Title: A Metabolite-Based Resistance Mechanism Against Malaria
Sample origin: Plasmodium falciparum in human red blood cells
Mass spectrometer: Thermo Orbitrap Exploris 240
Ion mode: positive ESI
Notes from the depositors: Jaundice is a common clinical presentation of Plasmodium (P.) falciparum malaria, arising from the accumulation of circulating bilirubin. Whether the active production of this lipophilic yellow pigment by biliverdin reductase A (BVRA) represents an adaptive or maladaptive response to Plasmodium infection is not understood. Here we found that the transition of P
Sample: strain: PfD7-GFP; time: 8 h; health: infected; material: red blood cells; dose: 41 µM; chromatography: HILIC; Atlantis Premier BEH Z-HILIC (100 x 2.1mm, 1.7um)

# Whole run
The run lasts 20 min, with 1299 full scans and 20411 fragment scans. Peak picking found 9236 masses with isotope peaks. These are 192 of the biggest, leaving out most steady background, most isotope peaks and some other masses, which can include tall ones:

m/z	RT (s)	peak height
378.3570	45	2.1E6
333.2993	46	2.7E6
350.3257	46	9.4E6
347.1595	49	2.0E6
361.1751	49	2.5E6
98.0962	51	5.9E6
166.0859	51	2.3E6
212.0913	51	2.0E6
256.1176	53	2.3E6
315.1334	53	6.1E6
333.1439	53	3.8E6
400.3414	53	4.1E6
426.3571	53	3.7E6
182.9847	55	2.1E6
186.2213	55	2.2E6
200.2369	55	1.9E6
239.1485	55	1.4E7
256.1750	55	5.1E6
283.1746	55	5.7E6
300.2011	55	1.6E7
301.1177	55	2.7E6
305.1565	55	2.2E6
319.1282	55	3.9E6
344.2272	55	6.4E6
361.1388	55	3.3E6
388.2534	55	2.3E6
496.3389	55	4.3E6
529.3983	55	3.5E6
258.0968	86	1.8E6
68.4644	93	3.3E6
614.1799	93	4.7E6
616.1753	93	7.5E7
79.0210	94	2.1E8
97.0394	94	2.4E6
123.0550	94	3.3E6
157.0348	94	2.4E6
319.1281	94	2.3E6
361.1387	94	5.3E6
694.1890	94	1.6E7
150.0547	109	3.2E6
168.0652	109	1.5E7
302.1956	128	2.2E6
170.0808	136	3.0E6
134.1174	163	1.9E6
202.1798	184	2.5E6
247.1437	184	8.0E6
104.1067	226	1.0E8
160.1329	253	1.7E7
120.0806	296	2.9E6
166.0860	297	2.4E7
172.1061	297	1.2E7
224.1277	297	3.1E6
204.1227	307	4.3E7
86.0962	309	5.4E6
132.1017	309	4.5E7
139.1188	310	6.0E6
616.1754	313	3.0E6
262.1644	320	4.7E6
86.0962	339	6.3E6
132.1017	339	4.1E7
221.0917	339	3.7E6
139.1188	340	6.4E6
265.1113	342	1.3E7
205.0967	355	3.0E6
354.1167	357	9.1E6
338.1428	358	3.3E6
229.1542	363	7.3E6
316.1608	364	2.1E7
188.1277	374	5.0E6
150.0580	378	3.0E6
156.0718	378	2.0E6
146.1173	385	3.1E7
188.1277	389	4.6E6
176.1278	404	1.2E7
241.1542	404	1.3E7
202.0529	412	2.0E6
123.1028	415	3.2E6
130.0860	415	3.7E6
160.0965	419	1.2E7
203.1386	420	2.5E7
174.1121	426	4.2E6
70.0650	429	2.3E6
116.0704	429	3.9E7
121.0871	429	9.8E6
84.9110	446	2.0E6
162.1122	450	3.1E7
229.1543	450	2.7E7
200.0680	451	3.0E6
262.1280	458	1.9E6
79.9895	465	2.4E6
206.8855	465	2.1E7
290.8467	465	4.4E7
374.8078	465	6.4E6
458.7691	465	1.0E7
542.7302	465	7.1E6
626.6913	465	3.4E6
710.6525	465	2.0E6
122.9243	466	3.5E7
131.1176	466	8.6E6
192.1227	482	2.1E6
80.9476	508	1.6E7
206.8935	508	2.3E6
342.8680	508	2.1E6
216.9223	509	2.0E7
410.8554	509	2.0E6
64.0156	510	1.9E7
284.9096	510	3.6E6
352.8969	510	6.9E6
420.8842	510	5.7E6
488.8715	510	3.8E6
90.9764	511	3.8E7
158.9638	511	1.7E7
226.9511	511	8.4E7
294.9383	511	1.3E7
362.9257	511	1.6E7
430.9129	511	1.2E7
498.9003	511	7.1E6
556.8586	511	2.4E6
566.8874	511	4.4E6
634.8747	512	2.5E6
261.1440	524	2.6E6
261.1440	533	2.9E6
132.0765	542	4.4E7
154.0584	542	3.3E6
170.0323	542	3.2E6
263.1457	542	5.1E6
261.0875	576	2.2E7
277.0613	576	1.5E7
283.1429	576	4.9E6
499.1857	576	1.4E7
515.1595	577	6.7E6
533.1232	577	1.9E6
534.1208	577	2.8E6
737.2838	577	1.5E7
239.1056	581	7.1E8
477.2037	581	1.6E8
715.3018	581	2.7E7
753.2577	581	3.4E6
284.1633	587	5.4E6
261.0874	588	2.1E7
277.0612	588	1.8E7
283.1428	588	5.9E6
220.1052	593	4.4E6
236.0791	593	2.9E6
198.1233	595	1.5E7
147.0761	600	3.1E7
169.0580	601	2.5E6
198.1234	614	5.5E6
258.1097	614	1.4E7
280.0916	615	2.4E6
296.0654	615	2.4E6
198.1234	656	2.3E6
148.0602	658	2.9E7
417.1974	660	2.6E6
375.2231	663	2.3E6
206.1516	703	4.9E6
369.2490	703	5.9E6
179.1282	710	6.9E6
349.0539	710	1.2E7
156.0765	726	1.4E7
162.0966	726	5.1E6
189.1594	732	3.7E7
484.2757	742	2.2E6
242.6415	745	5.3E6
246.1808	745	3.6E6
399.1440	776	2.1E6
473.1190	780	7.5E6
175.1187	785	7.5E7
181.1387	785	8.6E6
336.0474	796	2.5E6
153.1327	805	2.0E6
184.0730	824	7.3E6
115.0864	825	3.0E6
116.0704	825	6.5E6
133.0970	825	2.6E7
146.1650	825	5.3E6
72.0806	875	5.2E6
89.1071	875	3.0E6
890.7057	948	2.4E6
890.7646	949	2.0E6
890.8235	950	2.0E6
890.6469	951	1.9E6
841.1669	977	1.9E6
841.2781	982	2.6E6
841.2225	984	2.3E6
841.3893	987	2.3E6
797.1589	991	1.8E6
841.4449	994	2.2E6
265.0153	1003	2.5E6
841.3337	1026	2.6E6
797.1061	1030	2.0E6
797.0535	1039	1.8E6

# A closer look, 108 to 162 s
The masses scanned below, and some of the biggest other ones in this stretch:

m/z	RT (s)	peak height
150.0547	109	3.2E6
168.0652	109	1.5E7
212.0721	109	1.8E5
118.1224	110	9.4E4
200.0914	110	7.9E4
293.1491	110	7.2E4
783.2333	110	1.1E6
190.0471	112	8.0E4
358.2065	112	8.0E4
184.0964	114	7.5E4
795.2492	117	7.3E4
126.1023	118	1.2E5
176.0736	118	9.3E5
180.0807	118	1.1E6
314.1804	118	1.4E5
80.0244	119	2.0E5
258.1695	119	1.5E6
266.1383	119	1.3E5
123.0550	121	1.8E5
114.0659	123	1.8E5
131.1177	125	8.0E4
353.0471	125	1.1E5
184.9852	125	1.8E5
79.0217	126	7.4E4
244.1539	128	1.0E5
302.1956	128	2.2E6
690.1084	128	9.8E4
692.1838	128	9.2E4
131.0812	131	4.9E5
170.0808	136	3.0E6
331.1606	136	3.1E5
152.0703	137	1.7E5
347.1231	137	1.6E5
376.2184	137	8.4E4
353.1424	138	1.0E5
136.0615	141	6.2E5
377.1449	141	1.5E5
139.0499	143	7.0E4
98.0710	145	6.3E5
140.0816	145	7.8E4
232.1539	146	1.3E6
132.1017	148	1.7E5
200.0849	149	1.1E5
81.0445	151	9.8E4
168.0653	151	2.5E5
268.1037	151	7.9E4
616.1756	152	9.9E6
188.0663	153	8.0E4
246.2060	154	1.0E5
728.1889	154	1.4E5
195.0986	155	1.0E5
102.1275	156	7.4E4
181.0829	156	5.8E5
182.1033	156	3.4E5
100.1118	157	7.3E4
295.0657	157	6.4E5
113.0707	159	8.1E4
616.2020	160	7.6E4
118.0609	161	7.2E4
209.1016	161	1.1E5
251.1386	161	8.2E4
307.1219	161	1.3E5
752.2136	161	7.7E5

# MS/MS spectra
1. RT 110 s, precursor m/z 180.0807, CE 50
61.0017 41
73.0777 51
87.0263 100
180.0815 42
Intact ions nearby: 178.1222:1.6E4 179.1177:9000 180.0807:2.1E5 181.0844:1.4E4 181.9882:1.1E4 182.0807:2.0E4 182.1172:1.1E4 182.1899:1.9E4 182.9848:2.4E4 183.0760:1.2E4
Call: Tentative composition C13H10N+. May be an in-source fragment. Some main peaks are unassigned, so the spectrum may be mixed.

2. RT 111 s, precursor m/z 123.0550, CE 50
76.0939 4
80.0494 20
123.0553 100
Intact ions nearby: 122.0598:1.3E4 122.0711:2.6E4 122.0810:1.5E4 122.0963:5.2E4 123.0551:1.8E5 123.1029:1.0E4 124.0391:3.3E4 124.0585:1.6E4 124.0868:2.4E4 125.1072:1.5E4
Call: Mass differences fit HNCO to 80.0494. Ion C6H7N2O+, likely [M+H]+ of C6H6N2O; structure open. A better scan would help confirm this. Estimated probability 0.82.
Candidates for C6H6N2O [M+H]+, with the chance of each:
- Nicotinamide, NC(=O)c1cccnc1 0.37
- Isonicotinamide, NC(=O)c1ccncc1 0.09
- 4H-pyrrolo[1,2-e][1,2,5]oxadiazine, C1=NOc2cccn2C1 0.04
- not listed 0.50

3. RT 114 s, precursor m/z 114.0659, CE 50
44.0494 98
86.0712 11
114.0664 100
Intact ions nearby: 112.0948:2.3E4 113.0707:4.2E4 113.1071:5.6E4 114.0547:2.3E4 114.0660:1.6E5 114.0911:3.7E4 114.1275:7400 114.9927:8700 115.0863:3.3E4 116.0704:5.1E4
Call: Mass differences fit CO to 86.0712. [M+H]+ of C4H7N3O, probably Creatinine, CN1CC(=O)NC1=N. Estimated probability 0.85.
Candidates for C4H7N3O [M+H]+, with the chance of each:
- Creatinine, CN1CC(=O)NC1=N 0.85
- not listed 0.15

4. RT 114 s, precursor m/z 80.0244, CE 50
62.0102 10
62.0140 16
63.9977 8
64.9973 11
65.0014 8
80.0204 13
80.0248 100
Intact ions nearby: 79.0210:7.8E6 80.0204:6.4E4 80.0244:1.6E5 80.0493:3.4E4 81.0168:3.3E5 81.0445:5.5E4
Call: Mass differences fit H2O to 62.0140. Ion formula C2H7OS+; adduct and structure open. The selected precursor is its M+1 isotope peak.

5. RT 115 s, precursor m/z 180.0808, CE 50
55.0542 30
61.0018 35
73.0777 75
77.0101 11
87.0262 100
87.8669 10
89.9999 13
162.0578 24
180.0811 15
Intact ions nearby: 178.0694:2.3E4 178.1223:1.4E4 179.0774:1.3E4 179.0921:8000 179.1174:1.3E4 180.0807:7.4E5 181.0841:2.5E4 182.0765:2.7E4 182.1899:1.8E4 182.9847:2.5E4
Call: Tentative composition C13H10N+. May be an in-source fragment. Some main peaks are unassigned, so the spectrum may be mixed.

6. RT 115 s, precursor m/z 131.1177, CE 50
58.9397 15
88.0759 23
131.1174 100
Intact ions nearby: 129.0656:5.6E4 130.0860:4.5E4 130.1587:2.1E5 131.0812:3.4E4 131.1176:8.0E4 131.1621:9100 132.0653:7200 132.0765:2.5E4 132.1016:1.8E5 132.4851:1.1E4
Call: Ion C6H15N2O+, likely [M+H]+ of C6H14N2O; structure open. A better scan would help confirm this. Estimated probability 0.81.

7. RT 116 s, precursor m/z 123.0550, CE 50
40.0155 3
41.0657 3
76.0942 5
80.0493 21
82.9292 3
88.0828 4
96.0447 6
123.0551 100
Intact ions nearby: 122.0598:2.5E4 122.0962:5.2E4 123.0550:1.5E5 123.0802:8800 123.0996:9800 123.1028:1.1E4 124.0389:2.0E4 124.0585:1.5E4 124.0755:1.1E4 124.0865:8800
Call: Mass differences fit HCN to 96.0447, HNCO to 80.0493. [M+H]+ of C6H6N2O; best candidate, uncertain: Nicotinamide, NC(=O)c1cccnc1. Estimated probability 0.61.
Candidates for C6H6N2O [M+H]+, with the chance of each:
- Nicotinamide, NC(=O)c1cccnc1 0.61
- Isonicotinamide, NC(=O)c1ccncc1 0.30
- not listed 0.09

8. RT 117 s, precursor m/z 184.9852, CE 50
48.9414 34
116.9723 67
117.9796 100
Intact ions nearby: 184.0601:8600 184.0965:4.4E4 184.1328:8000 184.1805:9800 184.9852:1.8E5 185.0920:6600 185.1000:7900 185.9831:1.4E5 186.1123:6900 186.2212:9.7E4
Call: Reads as inorganic or metal-containing ion. A better scan would help confirm this. Estimated probability 0.78.

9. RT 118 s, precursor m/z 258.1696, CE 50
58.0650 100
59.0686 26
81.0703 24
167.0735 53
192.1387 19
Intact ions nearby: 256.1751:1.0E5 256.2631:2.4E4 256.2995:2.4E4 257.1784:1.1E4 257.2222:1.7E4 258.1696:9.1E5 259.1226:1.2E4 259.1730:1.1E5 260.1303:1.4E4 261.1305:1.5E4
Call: Tentative composition C13H24NO4+. A better scan would help confirm this. Estimated probability 0.86.
Candidates for C13H23NO4 [M+H]+, with the chance of each:
- C=CCN(C(=O)OC(C)(C)C)C(=O)OC(C)(C)C 0.12
- not listed 0.88

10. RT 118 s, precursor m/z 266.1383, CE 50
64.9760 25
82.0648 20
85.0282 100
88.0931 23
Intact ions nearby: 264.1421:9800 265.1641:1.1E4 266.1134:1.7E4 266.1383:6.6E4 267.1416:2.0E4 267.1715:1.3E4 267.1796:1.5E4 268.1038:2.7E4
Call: Ion formula C14H20NO4+; adduct and structure open. Estimated probability 0.91.

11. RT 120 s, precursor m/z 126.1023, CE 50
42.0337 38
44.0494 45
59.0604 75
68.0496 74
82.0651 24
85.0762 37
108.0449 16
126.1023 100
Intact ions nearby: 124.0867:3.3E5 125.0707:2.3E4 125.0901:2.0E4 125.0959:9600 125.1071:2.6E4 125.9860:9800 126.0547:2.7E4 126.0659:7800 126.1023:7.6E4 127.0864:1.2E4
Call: Ion formula C6H12N3+; adduct and structure open. Estimated probability 1.00.

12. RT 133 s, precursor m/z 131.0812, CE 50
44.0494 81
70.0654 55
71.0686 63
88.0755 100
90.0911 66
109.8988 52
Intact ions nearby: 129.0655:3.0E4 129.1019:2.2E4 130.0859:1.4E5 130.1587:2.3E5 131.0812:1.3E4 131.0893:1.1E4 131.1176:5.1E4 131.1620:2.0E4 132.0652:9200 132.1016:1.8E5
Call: Ion formula C5H11N2O2+; adduct and structure open. Estimated probability 0.93.

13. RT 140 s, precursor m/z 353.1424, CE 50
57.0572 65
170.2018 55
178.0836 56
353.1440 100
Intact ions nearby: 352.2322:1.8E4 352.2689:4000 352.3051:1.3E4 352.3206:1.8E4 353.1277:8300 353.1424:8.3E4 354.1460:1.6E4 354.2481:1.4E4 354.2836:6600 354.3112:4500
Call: Tentative composition C13H22N4NaO6+. Another ion of the same compound would help confirm this. Estimated probability 0.81.

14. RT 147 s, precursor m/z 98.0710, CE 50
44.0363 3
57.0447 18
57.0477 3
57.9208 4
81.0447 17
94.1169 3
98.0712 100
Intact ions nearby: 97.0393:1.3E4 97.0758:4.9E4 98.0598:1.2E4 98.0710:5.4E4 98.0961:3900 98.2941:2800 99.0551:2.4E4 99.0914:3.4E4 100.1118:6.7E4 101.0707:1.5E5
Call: Ion formula C4H8N3+; adduct and structure open. Estimated probability 1.00.

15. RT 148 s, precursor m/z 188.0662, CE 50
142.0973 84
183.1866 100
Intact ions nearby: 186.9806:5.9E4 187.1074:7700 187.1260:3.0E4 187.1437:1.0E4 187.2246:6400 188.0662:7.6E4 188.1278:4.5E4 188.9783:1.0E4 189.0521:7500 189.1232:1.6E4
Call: Tentative composition C6H10N3O4+. A better scan would help confirm this. Some main peaks are unassigned, so the spectrum may be mixed.

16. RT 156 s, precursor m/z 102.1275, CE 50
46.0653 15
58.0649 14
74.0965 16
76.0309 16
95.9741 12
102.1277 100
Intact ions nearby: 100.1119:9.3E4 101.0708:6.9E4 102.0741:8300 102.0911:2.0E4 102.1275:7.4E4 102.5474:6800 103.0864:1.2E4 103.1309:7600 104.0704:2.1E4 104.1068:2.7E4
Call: Mass differences fit C2H4 to 74.0965, C4H8 to 46.0653. Ion C6H16N+, likely [M+H]+ of C6H15N; structure open. Estimated probability 0.83. Likely class: Organonitrogen compounds.
Candidates for C6H15N [M+H]+, with the chance of each:
- Triethylamine, CCN(CC)CC 0.38
- hexylamine, CCCCCCN 0.22
- methanidyl(pentan-2-yl)azanium, [CH2-][NH2+]C(C)CCC 0.08
- not listed 0.32

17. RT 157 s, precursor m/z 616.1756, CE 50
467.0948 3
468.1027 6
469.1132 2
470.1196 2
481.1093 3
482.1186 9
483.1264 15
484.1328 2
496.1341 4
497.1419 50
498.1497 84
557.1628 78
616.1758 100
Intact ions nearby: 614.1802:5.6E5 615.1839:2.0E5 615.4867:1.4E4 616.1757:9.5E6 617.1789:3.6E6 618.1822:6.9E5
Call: Tentative formulas, best first: C28H30N3O13+ 0.24. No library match.

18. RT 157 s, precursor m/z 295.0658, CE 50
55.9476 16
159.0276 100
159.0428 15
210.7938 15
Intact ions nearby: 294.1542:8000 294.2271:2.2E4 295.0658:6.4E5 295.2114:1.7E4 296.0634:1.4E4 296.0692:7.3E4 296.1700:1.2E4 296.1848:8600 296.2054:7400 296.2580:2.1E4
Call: Ion formula C10H8N8NaO2+; adduct and structure open. Another ion of the same compound would help confirm this. Estimated probability 0.96.

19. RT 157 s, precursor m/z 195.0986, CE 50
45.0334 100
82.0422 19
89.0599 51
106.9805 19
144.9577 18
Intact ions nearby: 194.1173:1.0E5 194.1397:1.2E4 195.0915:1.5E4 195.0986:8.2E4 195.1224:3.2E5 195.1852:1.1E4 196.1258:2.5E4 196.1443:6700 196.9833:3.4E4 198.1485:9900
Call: Small ions: 89.0599 C4H9O2+, 45.0334 C2H5O+. No confident formula. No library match. The spectrum may be mixed.

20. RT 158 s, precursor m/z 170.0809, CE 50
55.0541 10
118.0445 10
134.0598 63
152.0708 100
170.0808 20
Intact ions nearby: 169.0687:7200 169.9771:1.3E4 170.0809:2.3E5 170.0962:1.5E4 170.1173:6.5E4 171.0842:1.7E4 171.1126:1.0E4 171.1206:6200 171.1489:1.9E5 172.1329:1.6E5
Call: Mass differences fit H2O to 152.0708, 2 H2O to 134.0598. Ion C8H12NO3+, likely [M+H]+ of C8H11NO3; structure open. Estimated probability 0.89.
Candidates for C8H11NO3 [M+H]+, with the chance of each:
- pyridoxine, Cc1ncc(CO)c(CO)c1O 0.49
- 2,5-bis(hydroxymethyl)-4-methylpyridin-3-ol, Cc1c(CO)cnc(CO)c1O 0.05
- not listed 0.46

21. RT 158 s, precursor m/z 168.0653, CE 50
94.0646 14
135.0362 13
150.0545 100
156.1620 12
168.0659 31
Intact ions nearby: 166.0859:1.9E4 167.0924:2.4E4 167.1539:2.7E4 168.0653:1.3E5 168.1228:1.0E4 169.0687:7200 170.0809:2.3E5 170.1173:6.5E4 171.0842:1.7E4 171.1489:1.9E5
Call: Mass differences fit H2O to 150.0545, C2H2O3 to 94.0646. Ion C8H10NO3+, likely [M+H]+ of C8H9NO3; structure open. Estimated probability 0.87.
Candidates for C8H9NO3 [M+H]+, with the chance of each:
- 2-Amino-3-methoxybenzoic acid, COc1cccc(C(=O)O)c1N 0.34
- not listed 0.66

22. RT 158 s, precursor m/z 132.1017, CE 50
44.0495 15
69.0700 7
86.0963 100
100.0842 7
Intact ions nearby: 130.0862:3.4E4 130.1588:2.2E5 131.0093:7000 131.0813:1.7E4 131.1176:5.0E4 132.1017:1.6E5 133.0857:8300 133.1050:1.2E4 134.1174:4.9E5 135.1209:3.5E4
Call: Mass differences fit CH2O2 to 86.0963. [M+H]+ of C6H13NO2; probably Leucine, CC(C)CC(N)C(=O)O or a near isomer. Estimated probability 0.82.

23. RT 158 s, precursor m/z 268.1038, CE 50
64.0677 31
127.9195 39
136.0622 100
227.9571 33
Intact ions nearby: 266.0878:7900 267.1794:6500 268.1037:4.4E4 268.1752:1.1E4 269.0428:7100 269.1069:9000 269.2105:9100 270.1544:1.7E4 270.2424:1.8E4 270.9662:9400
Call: Mass differences fit C5H8O4 to 136.0622. Ion formula C10H14N5O4+; adduct and structure open. A better scan would help confirm this. Some main peaks are unassigned, so the spectrum may be mixed.

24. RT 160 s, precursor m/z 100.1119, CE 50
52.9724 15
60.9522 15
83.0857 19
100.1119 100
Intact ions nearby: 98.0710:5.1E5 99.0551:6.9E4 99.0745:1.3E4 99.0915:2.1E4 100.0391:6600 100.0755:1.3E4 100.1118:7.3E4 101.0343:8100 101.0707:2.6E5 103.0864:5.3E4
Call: Mass differences fit NH3 to 83.0857. Ion formula C6H14N+; adduct and structure open.

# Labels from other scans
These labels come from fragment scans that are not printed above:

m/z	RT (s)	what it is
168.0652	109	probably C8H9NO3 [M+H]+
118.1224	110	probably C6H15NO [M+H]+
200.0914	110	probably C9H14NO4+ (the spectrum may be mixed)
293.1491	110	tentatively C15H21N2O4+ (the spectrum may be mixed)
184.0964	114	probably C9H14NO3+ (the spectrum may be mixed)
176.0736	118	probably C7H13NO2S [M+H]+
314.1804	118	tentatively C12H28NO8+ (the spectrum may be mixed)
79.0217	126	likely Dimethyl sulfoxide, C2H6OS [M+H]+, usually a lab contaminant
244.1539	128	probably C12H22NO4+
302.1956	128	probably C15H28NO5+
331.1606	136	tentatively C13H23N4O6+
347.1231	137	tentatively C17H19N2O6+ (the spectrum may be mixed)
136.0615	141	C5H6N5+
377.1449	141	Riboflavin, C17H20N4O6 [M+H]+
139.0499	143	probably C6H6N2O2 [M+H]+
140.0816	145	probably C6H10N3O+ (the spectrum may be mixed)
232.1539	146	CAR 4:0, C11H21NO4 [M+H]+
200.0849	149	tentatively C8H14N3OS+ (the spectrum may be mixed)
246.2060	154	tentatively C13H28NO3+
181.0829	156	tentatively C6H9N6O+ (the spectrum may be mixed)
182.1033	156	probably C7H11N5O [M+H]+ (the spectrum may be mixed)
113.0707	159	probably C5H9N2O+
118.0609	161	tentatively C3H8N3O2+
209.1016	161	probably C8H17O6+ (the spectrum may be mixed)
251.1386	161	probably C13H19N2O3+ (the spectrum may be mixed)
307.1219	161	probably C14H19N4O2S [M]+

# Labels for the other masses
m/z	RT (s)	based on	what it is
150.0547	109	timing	probably [M+H-H2O]+ of the molecule that gives 168.0652 (C8H9NO3)
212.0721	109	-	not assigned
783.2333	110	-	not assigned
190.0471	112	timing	probably [M+Na]+ of the molecule that gives 168.0652 (C8H9NO3)
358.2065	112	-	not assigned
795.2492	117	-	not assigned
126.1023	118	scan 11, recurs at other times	C6H12N3+ (perhaps background, or a peak's tail)
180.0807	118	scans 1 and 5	tentatively C13H10N+ (the spectrum may be mixed)
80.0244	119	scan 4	perhaps an isotope peak of C2H7OS+
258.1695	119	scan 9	tentatively C13H24NO4+
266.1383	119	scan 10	C14H20NO4+
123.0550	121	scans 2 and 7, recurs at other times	tentatively Nicotinamide, C6H6N2O [M+H]+ (perhaps background, or a peak's tail)
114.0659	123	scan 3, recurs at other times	likely Creatinine, C4H7N3O [M+H]+ (perhaps background, or a peak's tail)
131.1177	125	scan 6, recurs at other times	probably C6H14N2O [M+H]+ (perhaps background, or a peak's tail)
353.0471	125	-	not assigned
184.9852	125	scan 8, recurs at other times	probably an inorganic or metal-containing ion (perhaps background, or a peak's tail)
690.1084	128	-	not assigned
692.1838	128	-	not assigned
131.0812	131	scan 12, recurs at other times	C5H11N2O2+ (perhaps background, or a peak's tail)
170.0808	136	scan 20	probably C8H11NO3 [M+H]+
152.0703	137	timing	probably [M+H-H2O]+ of the molecule that gives 170.0808 (C8H11NO3)
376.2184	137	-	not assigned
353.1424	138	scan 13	tentatively C13H22N4NaO6+
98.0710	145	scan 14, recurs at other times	C4H8N3+ (perhaps background, or a peak's tail)
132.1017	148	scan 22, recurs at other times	likely Leucine or an isomer, C6H13NO2 [M+H]+ (perhaps background, or a peak's tail)
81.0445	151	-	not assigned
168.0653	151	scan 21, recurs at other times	probably C8H9NO3 [M+H]+ (perhaps background, or a peak's tail)
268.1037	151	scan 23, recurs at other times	probably C10H14N5O4+ (the spectrum may be mixed) (perhaps background, or a peak's tail)
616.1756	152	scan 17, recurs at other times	not assigned (perhaps background, or a peak's tail)
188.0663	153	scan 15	tentatively C6H10N3O4+ (the spectrum may be mixed)
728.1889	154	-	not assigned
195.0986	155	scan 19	not assigned
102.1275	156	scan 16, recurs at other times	probably C6H15N [M+H]+ (perhaps background, or a peak's tail)
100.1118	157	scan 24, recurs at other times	probably C6H14N+ (perhaps background, or a peak's tail)
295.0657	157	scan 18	probably C10H8N8NaO2+
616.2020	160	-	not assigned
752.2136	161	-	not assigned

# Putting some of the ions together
- At 109 s, 3 masses probably come from one molecule, C8H9NO3: 168.0652 [M+H]+, 190.0471 [M+Na]+ and 150.0547 [M+H-H2O]+.
- At 136 s, 2 masses probably come from one molecule, C8H11NO3: 170.0808 [M+H]+ and 152.0703 [M+H-H2O]+.